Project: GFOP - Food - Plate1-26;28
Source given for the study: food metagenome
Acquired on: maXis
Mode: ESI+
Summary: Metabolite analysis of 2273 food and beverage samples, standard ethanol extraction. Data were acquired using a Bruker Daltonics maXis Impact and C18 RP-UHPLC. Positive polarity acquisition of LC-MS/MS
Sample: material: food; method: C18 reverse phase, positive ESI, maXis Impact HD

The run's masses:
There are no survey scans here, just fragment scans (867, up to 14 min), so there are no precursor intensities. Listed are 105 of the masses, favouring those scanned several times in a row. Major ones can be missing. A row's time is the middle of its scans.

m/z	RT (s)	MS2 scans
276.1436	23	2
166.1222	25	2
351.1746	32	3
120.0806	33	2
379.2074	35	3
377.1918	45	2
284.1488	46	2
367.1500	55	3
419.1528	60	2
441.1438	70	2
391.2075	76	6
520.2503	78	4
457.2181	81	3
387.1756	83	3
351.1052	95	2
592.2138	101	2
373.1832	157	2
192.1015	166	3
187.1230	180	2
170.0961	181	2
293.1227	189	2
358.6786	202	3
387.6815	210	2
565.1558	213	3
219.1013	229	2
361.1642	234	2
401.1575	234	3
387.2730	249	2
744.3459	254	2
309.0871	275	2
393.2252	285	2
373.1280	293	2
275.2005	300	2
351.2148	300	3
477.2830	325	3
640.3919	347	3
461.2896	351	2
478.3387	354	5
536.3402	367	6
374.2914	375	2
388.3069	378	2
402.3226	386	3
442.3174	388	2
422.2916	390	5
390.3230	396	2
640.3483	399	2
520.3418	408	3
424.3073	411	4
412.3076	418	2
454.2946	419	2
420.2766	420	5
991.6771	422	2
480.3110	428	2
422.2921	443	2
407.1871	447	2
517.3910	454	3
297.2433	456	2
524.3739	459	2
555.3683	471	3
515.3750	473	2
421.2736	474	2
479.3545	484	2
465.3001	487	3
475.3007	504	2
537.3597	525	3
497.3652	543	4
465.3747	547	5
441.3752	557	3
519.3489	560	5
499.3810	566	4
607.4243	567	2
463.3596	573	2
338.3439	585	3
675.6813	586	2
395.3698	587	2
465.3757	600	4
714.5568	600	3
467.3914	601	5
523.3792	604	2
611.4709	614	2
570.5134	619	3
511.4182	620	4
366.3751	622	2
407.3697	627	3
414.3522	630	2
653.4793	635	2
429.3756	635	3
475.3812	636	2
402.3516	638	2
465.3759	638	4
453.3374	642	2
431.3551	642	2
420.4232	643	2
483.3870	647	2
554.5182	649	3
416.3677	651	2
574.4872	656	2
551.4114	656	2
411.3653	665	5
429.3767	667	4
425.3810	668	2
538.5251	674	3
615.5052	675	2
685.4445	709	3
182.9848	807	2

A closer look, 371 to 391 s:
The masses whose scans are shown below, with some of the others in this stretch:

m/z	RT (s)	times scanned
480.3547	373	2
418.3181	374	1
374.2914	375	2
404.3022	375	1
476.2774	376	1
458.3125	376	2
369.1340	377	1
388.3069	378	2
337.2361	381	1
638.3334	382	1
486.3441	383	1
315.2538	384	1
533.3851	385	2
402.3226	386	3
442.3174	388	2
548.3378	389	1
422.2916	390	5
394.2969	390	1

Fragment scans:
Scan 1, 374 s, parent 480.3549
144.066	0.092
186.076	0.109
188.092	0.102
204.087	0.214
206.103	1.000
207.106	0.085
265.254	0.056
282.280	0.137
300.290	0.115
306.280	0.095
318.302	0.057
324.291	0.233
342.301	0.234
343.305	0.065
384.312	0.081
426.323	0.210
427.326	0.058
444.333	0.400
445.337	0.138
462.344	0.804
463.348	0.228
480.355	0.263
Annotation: Ion C24H50NO8+, likely [M+H]+ of C24H49NO8; structure open.
Peaks: 480.355 = C24H50NO8+ precursor; 462.344 = C24H48NO7+ loss of H2O; 444.333 = C24H46NO6+ loss of 2 H2O; 426.323 = C24H44NO5+ loss of 3 H2O; 384.312 = C22H42NO4+; 342.301 = C20H40NO3+; 318.302 = C18H40NO3+; 300.290 = C18H38NO2+; 282.280 = C18H36NO+; 206.103 = C8H16NO5+; 204.087 = C8H14NO5+; 188.092 = C8H14NO4+; 186.076 = C8H12NO4+; 144.066 = C6H10NO3+

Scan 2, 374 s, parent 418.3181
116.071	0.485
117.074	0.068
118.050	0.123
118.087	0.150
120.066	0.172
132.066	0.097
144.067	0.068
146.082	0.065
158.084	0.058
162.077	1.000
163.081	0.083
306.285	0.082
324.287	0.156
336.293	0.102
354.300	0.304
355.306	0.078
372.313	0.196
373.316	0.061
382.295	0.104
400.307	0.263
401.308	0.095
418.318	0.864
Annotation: Best ion formula, uncertain: C22H44NO6+.
Peaks: 418.318 = C22H44NO6+ precursor; 400.307 = C22H42NO5+ loss of H2O; 382.295 = C22H40NO4+ loss of 2 H2O; 372.313 = C21H42NO4+ loss of CH2O2; 354.300 = C21H40NO3+ loss of CH2O2 + H2O; 336.293 = C21H38NO2+; 324.287 = C20H38NO2+ loss of C2H6O4; 162.077 = C6H12NO4+; 146.082 = C6H12NO3+; 144.067 = C6H10NO3+; 132.066 = C5H10NO3+; 120.066 = C4H10NO3+; 118.087 = C5H12NO2+; 118.050 = C4H8NO3+; 116.071 = C5H10NO2+

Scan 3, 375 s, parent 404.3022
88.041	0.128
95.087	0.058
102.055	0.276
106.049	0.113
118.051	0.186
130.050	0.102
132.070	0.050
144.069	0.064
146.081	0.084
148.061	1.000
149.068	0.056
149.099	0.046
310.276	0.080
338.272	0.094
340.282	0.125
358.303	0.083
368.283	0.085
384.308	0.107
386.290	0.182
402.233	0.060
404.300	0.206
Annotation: Ion C21H42NO6+, likely [M+H]+ of C21H41NO6; structure open.
Peaks: 404.300 = C21H42NO6+ precursor; 386.290 = C21H40NO5+ loss of H2O; 368.283 = C21H38NO4+ loss of 2 H2O; 340.282 = C20H38NO3+ loss of CH2O2 + H2O; 338.272 = C20H36NO3+; 310.276 = C19H36NO2+ loss of C2H6O4; 148.061 = C5H10NO4+; 146.081 = C6H12NO3+; 130.050 = C5H8NO3+; 118.051 = C4H8NO3+; 106.049 = C3H8NO3+; 102.055 = C4H8NO2+; 95.087 = C7H11+; 88.041 = C3H6NO2+

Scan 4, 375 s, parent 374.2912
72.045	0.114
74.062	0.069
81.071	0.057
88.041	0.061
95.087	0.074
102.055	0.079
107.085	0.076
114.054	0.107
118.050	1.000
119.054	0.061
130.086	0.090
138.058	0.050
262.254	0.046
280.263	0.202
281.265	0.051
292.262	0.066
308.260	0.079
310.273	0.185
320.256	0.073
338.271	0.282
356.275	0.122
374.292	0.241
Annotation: Ion C20H40NO5+, likely [M+H]+ of C20H39NO5; structure open.
Peaks: 374.292 = C20H40NO5+ precursor; 338.271 = C20H36NO3+ loss of 2 H2O; 310.273 = C19H36NO2+ loss of CH2O2 + H2O; 308.260 = C19H34NO2+; 292.262 = C19H34NO+; 280.263 = C18H34NO+ loss of C2H6O4; 262.254 = C18H32N+; 130.086 = C6H12NO2+; 118.050 = C4H8NO3+; 114.054 = C5H8NO2+; 107.085 = C8H11+; 102.055 = C4H8NO2+; 95.087 = C7H11+; 88.041 = C3H6NO2+; 81.071 = C6H9+; 72.045 = C3H6NO+

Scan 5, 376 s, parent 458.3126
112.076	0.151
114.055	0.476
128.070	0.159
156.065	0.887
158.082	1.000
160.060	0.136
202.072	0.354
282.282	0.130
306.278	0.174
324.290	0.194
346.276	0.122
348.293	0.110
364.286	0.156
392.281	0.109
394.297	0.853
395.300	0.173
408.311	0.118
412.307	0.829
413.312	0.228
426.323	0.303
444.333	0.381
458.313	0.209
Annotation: Neutral losses: CH2O2 to 412.307, CH2O2 + H2O to 394.297, C6H8O6 to 282.282. Formula candidates: C24H44NO7+, score 0.78. Top candidate: [M+H]+ of C24H43NO7. If C24H44NO7+: fragment formulas: 412.307 C23H42NO5+, 394.297 C23H40NO4+, 392.281 C23H38NO4+, 364.286 C22H38NO3+, 348.293 C22H38NO2+, 346.276 C22H36NO2+, 324.290 C20H38NO2+, 306.278 C20H36NO+, 282.282 C18H36NO+, 202.072 C8H12NO5+, 160.060 C6H10NO4+, 158.082 C7H12NO3+, 156.065 C7H10NO3+, 128.070 C6H10NO2+, 114.055 C5H8NO2+, 112.076 C6H10NO+. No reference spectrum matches.

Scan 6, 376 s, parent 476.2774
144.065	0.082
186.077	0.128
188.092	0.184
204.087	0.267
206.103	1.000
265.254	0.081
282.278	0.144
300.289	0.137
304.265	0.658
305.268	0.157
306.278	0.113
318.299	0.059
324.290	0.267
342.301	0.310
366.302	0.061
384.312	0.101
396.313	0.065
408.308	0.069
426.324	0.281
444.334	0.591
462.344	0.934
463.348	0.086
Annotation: Best ion formula, uncertain: C23H43NO7P+. This scan alone may not settle the call.

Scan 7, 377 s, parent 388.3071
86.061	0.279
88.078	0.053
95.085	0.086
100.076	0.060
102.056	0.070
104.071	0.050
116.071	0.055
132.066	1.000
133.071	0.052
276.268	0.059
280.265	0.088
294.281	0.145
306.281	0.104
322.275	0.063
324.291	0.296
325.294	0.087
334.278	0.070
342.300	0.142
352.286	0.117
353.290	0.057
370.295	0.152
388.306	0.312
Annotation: Ion C21H42NO5+, likely [M+H]+ of C21H41NO5; structure open. This scan alone may not settle the call.
Peaks: 388.306 = C21H42NO5+ precursor; 370.295 = C21H40NO4+ loss of H2O; 352.286 = C21H38NO3+ loss of 2 H2O; 342.300 = C20H40NO3+ loss of CH2O2; 334.278 = C21H36NO2+ loss of 3 H2O; 324.291 = C20H38NO2+ loss of CH2O2 + H2O; 322.275 = C20H36NO2+; 306.281 = C20H36NO+; 294.281 = C19H36NO+ loss of C2H6O4; 280.265 = C18H34NO+; 276.268 = C19H34N+; 132.066 = C5H10NO3+; 116.071 = C5H10NO2+; 104.071 = C4H10NO2+; 102.056 = C4H8NO2+; 100.076 = C5H10NO+; 95.085 = C7H11+; 86.061 = C4H8NO+

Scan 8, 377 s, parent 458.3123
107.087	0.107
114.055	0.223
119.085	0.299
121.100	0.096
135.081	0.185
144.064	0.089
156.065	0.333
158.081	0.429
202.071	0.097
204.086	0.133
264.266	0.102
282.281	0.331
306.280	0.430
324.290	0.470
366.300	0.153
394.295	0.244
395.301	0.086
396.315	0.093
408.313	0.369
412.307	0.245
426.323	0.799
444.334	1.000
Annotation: Neutral losses: CH2O2 to 412.307, CH2O2 + H2O to 394.295, C6H8O6 to 282.281. By mass alone: 107.087 C8H11+. Formula: undetermined. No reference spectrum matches.

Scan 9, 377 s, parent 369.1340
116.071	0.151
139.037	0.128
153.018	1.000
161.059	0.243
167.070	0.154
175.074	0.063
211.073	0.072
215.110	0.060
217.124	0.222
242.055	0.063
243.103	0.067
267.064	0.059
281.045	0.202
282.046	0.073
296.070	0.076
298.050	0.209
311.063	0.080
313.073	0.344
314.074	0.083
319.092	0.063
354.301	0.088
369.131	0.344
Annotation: Best ion formula, uncertain: C21H21O6+.
Peaks: 369.131 = C21H21O6+ precursor; 313.073 = C17H13O6+ loss of C4H8; 281.045 = C16H9O5+ loss of C5H12O; 267.064 = C16H11O4+; 243.103 = C15H15O3+; 217.124 = C14H17O2+; 175.074 = C11H11O2+; 167.070 = C9H11O3+; 161.059 = C10H9O2+; 153.018 = C7H5O4+

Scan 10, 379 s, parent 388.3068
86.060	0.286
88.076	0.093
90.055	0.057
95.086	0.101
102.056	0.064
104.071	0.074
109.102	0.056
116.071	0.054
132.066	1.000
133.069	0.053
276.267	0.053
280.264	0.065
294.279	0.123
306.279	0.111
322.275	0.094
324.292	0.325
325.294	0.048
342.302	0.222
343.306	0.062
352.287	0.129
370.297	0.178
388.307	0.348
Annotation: Ion C21H42NO5+, likely [M+H]+ of C21H41NO5; structure open.
Peaks: 388.307 = C21H42NO5+ precursor; 370.297 = C21H40NO4+ loss of H2O; 352.287 = C21H38NO3+ loss of 2 H2O; 342.302 = C20H40NO3+ loss of CH2O2; 324.292 = C20H38NO2+ loss of CH2O2 + H2O; 322.275 = C20H36NO2+; 306.279 = C20H36NO+; 294.279 = C19H36NO+ loss of C2H6O4; 280.264 = C18H34NO+; 276.267 = C19H34N+; 132.066 = C5H10NO3+; 116.071 = C5H10NO2+; 109.102 = C8H13+; 104.071 = C4H10NO2+; 102.056 = C4H8NO2+; 95.086 = C7H11+; 90.055 = C3H8NO2+; 88.076 = C4H10NO+; 86.060 = C4H8NO+

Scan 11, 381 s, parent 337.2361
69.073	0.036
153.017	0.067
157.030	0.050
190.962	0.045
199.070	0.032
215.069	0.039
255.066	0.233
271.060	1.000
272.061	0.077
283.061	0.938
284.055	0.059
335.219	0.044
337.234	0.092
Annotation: Best ion formula, uncertain: C18H34NaO4+. This scan alone may not settle the call. Much of the strong signal is not assigned to this ion.

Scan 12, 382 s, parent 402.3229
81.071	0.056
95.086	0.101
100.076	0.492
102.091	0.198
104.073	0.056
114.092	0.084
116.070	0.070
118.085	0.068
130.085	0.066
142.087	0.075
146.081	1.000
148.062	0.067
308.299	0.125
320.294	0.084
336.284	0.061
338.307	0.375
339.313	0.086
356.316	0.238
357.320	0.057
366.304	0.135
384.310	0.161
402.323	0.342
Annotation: Ion formula C22H44NO5+; adduct and structure open.
Peaks: 402.323 = C22H44NO5+ precursor; 384.310 = C22H42NO4+ loss of H2O; 366.304 = C22H40NO3+ loss of 2 H2O; 356.316 = C21H42NO3+ loss of CH2O2; 338.307 = C21H40NO2+ loss of CH2O2 + H2O; 320.294 = C21H38NO+; 148.062 = C5H10NO4+; 146.081 = C6H12NO3+; 142.087 = C7H12NO2+; 130.085 = C6H12NO2+; 118.085 = C5H12NO2+; 116.070 = C5H10NO2+; 114.092 = C6H12NO+; 102.091 = C5H12NO+; 100.076 = C5H10NO+; 95.086 = C7H11+; 81.071 = C6H9+

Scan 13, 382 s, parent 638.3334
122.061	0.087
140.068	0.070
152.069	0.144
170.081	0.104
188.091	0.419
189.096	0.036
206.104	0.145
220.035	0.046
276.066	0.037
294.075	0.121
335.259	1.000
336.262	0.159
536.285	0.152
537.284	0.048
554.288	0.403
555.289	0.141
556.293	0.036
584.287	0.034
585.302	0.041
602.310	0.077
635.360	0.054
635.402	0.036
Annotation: [M+H]+ of C29H52NO12P; a weak lead is Hexosyl LPE 18:3, CCC=CCC=CCC=CCCCCCCCC(=O)OC(CO)COP(=O)(O)OCCNC1OC(CO)C(O)C(O)C1O or something close to it. Likely class: Glycerophospholipids. This scan alone may not settle the call.
Ranked candidates for C29H52NO12P [M+H]+: Hexosyl LPE 18:3, CCC=CCC=CCC=CCCCCCCCC(=O)OC(CO)COP(=O)(O)OCCNC1OC(CO)C(O)C(O)C1O, p=0.15; CCC=CCC=CCC=CCCCCCCCC(=O)OCC(O)COP(=O)(O)OCCNCC1(O)OCC(O)C(O)C1O (in silico), p=0.06; CCC=CCC=CCC=CCCCCCCCC(=O)OC(CO)COP(=O)(O)OCCNCC1(O)OCC(O)C(O)C1O (in silico), p=0.03; not listed, p=0.76
Peaks: 602.310 = C29H49NO10P+ loss of 2 H2O; 585.302 = C26H50O12P+ loss of C3H3N; 554.288 = C28H45NO8P+; 537.284 = C25H46O10P+; 335.259 = C21H35O3+; 206.104 = C8H16NO5+; 188.091 = C8H14NO4+; 170.081 = C8H12NO3+; 152.069 = C8H10NO2+; 122.061 = C7H8NO+

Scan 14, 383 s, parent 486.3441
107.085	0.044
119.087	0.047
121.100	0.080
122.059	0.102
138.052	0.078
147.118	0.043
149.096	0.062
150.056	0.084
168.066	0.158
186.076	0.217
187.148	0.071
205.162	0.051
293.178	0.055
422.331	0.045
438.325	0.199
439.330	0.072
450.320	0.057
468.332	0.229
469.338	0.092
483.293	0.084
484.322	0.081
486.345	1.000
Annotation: Best ion formula, uncertain: C26H48NO7+.
Peaks: 486.345 = C26H48NO7+ precursor; 468.332 = C26H46NO6+ loss of H2O; 450.320 = C26H44NO5+ loss of 2 H2O; 438.325 = C25H44NO5+ loss of CH4O2; 422.331 = C25H44NO4+ loss of CH2O2 + H2O; 187.148 = C14H19+; 186.076 = C8H12NO4+; 168.066 = C8H10NO3+; 150.056 = C8H8NO2+; 149.096 = C10H13O+; 147.118 = C11H15+; 122.059 = C7H8NO+; 121.100 = C9H13+; 119.087 = C9H11+; 107.085 = C8H11+

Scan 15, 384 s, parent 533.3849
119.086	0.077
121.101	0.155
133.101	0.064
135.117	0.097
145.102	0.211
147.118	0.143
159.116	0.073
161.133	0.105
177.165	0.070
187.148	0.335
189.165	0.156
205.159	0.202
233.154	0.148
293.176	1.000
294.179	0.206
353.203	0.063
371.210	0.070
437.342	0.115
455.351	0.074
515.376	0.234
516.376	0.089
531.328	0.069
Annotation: Ion formula C32H53O6+; adduct and structure open.
Peaks: 515.376 = C32H51O5+ loss of H2O; 455.351 = C30H47O3+ loss of C2H6O3; 437.342 = C30H45O2+; 293.176 = C17H25O4+; 233.154 = C15H21O2+; 205.159 = C14H21O+; 189.165 = C14H21+; 187.148 = C14H19+; 177.165 = C13H21+; 161.133 = C12H17+; 159.116 = C12H15+; 147.118 = C11H15+; 145.102 = C11H13+; 135.117 = C10H15+; 133.101 = C10H13+; 121.101 = C9H13+; 119.086 = C9H11+

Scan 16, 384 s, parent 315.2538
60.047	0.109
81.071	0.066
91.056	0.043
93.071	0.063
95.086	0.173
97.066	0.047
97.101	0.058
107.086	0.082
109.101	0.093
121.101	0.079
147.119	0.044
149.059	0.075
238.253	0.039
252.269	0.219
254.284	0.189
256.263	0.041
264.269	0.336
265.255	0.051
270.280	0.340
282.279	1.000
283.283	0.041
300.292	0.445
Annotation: Ion formula C18H35O4+; adduct and structure open. This scan alone may not settle the call. Much of the strong signal is not assigned to this ion.

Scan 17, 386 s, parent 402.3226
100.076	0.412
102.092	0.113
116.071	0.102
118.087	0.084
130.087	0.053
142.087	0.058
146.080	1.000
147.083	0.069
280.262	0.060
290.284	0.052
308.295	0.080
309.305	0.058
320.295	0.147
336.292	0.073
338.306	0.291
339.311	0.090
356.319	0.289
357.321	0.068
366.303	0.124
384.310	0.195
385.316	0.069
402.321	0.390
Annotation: Ion formula C22H44NO5+; adduct and structure open.
Peaks: 402.321 = C22H44NO5+ precursor; 384.310 = C22H42NO4+ loss of H2O; 366.303 = C22H40NO3+ loss of 2 H2O; 356.319 = C21H42NO3+ loss of CH2O2; 338.306 = C21H40NO2+ loss of CH2O2 + H2O; 336.292 = C21H38NO2+; 320.295 = C21H38NO+; 308.295 = C20H38NO+ loss of C2H6O4; 290.284 = C20H36N+; 280.262 = C18H34NO+; 146.080 = C6H12NO3+; 142.087 = C7H12NO2+; 130.087 = C6H12NO2+; 118.087 = C5H12NO2+; 116.071 = C5H10NO2+; 102.092 = C5H12NO+; 100.076 = C5H10NO+

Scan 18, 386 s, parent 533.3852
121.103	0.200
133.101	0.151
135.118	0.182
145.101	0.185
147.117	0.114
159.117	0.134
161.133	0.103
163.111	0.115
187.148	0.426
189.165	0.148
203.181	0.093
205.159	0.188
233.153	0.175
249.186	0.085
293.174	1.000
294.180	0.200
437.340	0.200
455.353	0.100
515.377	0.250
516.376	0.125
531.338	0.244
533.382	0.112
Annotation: Ion C32H53O6+, likely [M+H]+ of C32H52O6; structure open.
Peaks: 533.382 = C32H53O6+ precursor; 515.377 = C32H51O5+ loss of H2O; 455.353 = C30H47O3+ loss of C2H6O3; 437.340 = C30H45O2+; 293.174 = C17H25O4+; 249.186 = C16H25O2+; 233.153 = C15H21O2+; 205.159 = C14H21O+; 203.181 = C15H23+; 189.165 = C14H21+; 187.148 = C14H19+; 163.111 = C11H15O+; 161.133 = C12H17+; 159.117 = C12H15+; 147.117 = C11H15+; 145.101 = C11H13+; 135.118 = C10H15+; 133.101 = C10H13+; 121.103 = C9H13+

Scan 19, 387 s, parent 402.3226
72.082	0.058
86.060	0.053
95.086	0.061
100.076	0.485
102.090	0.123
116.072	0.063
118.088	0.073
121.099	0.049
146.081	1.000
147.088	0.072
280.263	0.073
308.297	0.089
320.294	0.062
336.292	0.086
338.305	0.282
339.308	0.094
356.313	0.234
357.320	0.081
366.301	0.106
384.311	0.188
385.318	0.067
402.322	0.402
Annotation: Ion formula C22H44NO5+; adduct and structure open.
Peaks: 402.322 = C22H44NO5+ precursor; 384.311 = C22H42NO4+ loss of H2O; 366.301 = C22H40NO3+ loss of 2 H2O; 356.313 = C21H42NO3+ loss of CH2O2; 338.305 = C21H40NO2+ loss of CH2O2 + H2O; 336.292 = C21H38NO2+; 320.294 = C21H38NO+; 308.297 = C20H38NO+ loss of C2H6O4; 280.263 = C18H34NO+; 146.081 = C6H12NO3+; 116.072 = C5H10NO2+; 102.090 = C5H12NO+; 100.076 = C5H10NO+; 95.086 = C7H11+; 86.060 = C4H8NO+; 72.082 = C4H10N+

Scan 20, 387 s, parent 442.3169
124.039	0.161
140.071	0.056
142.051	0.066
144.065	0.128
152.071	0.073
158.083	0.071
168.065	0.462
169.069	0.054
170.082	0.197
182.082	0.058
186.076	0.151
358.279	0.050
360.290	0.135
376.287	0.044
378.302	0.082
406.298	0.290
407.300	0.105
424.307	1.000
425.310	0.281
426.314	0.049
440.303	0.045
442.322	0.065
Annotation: Best ion formula, uncertain: C24H44NO6+.
Peaks: 442.322 = C24H44NO6+ precursor; 424.307 = C24H42NO5+ loss of H2O; 406.298 = C24H40NO4+ loss of 2 H2O; 378.302 = C23H40NO3+ loss of CH2O2 + H2O; 376.287 = C23H38NO3+; 360.290 = C23H38NO2+; 186.076 = C8H12NO4+; 182.082 = C9H12NO3+; 170.082 = C8H12NO3+; 168.065 = C8H10NO3+; 158.083 = C7H12NO3+; 152.071 = C8H10NO2+; 144.065 = C6H10NO3+; 142.051 = C6H8NO3+; 140.071 = C7H10NO2+; 124.039 = C6H6NO2+

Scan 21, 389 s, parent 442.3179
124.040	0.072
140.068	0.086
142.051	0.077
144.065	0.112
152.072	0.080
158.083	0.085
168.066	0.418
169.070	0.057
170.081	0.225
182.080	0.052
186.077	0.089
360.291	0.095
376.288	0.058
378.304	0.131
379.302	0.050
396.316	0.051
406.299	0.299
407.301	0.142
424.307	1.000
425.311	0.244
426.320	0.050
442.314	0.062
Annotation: Best ion formula, uncertain: C24H44NO6+.
Peaks: 442.314 = C24H44NO6+ precursor; 424.307 = C24H42NO5+ loss of H2O; 406.299 = C24H40NO4+ loss of 2 H2O; 378.304 = C23H40NO3+ loss of CH2O2 + H2O; 376.288 = C23H38NO3+; 360.291 = C23H38NO2+; 186.077 = C8H12NO4+; 182.080 = C9H12NO3+; 170.081 = C8H12NO3+; 168.066 = C8H10NO3+; 158.083 = C7H12NO3+; 152.072 = C8H10NO2+; 144.065 = C6H10NO3+; 142.051 = C6H8NO3+; 124.040 = C6H6NO2+

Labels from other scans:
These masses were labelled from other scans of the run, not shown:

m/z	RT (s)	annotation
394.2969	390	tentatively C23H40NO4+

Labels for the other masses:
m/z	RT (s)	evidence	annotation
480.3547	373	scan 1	probably C24H49NO8 [M+H]+
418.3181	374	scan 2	tentatively C22H44NO6+
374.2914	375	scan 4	probably C20H39NO5 [M+H]+
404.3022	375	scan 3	probably C21H41NO6 [M+H]+
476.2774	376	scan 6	tentatively C23H43NO7P+
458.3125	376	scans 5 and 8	no label
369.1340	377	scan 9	tentatively C21H21O6+
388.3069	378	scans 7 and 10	probably C21H41NO5 [M+H]+
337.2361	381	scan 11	tentatively C18H34NaO4+ (the spectrum may be mixed)
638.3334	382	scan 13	tentatively Hexosyl LPE 18:3 or an isomer, C29H52NO12P [M+H]+
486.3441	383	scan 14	tentatively C26H48NO7+
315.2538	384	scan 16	probably C18H35O4+ (the spectrum may be mixed)
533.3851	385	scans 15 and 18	probably C32H52O6 [M+H]+
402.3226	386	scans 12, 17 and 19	C22H44NO5+
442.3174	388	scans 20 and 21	tentatively C24H44NO6+
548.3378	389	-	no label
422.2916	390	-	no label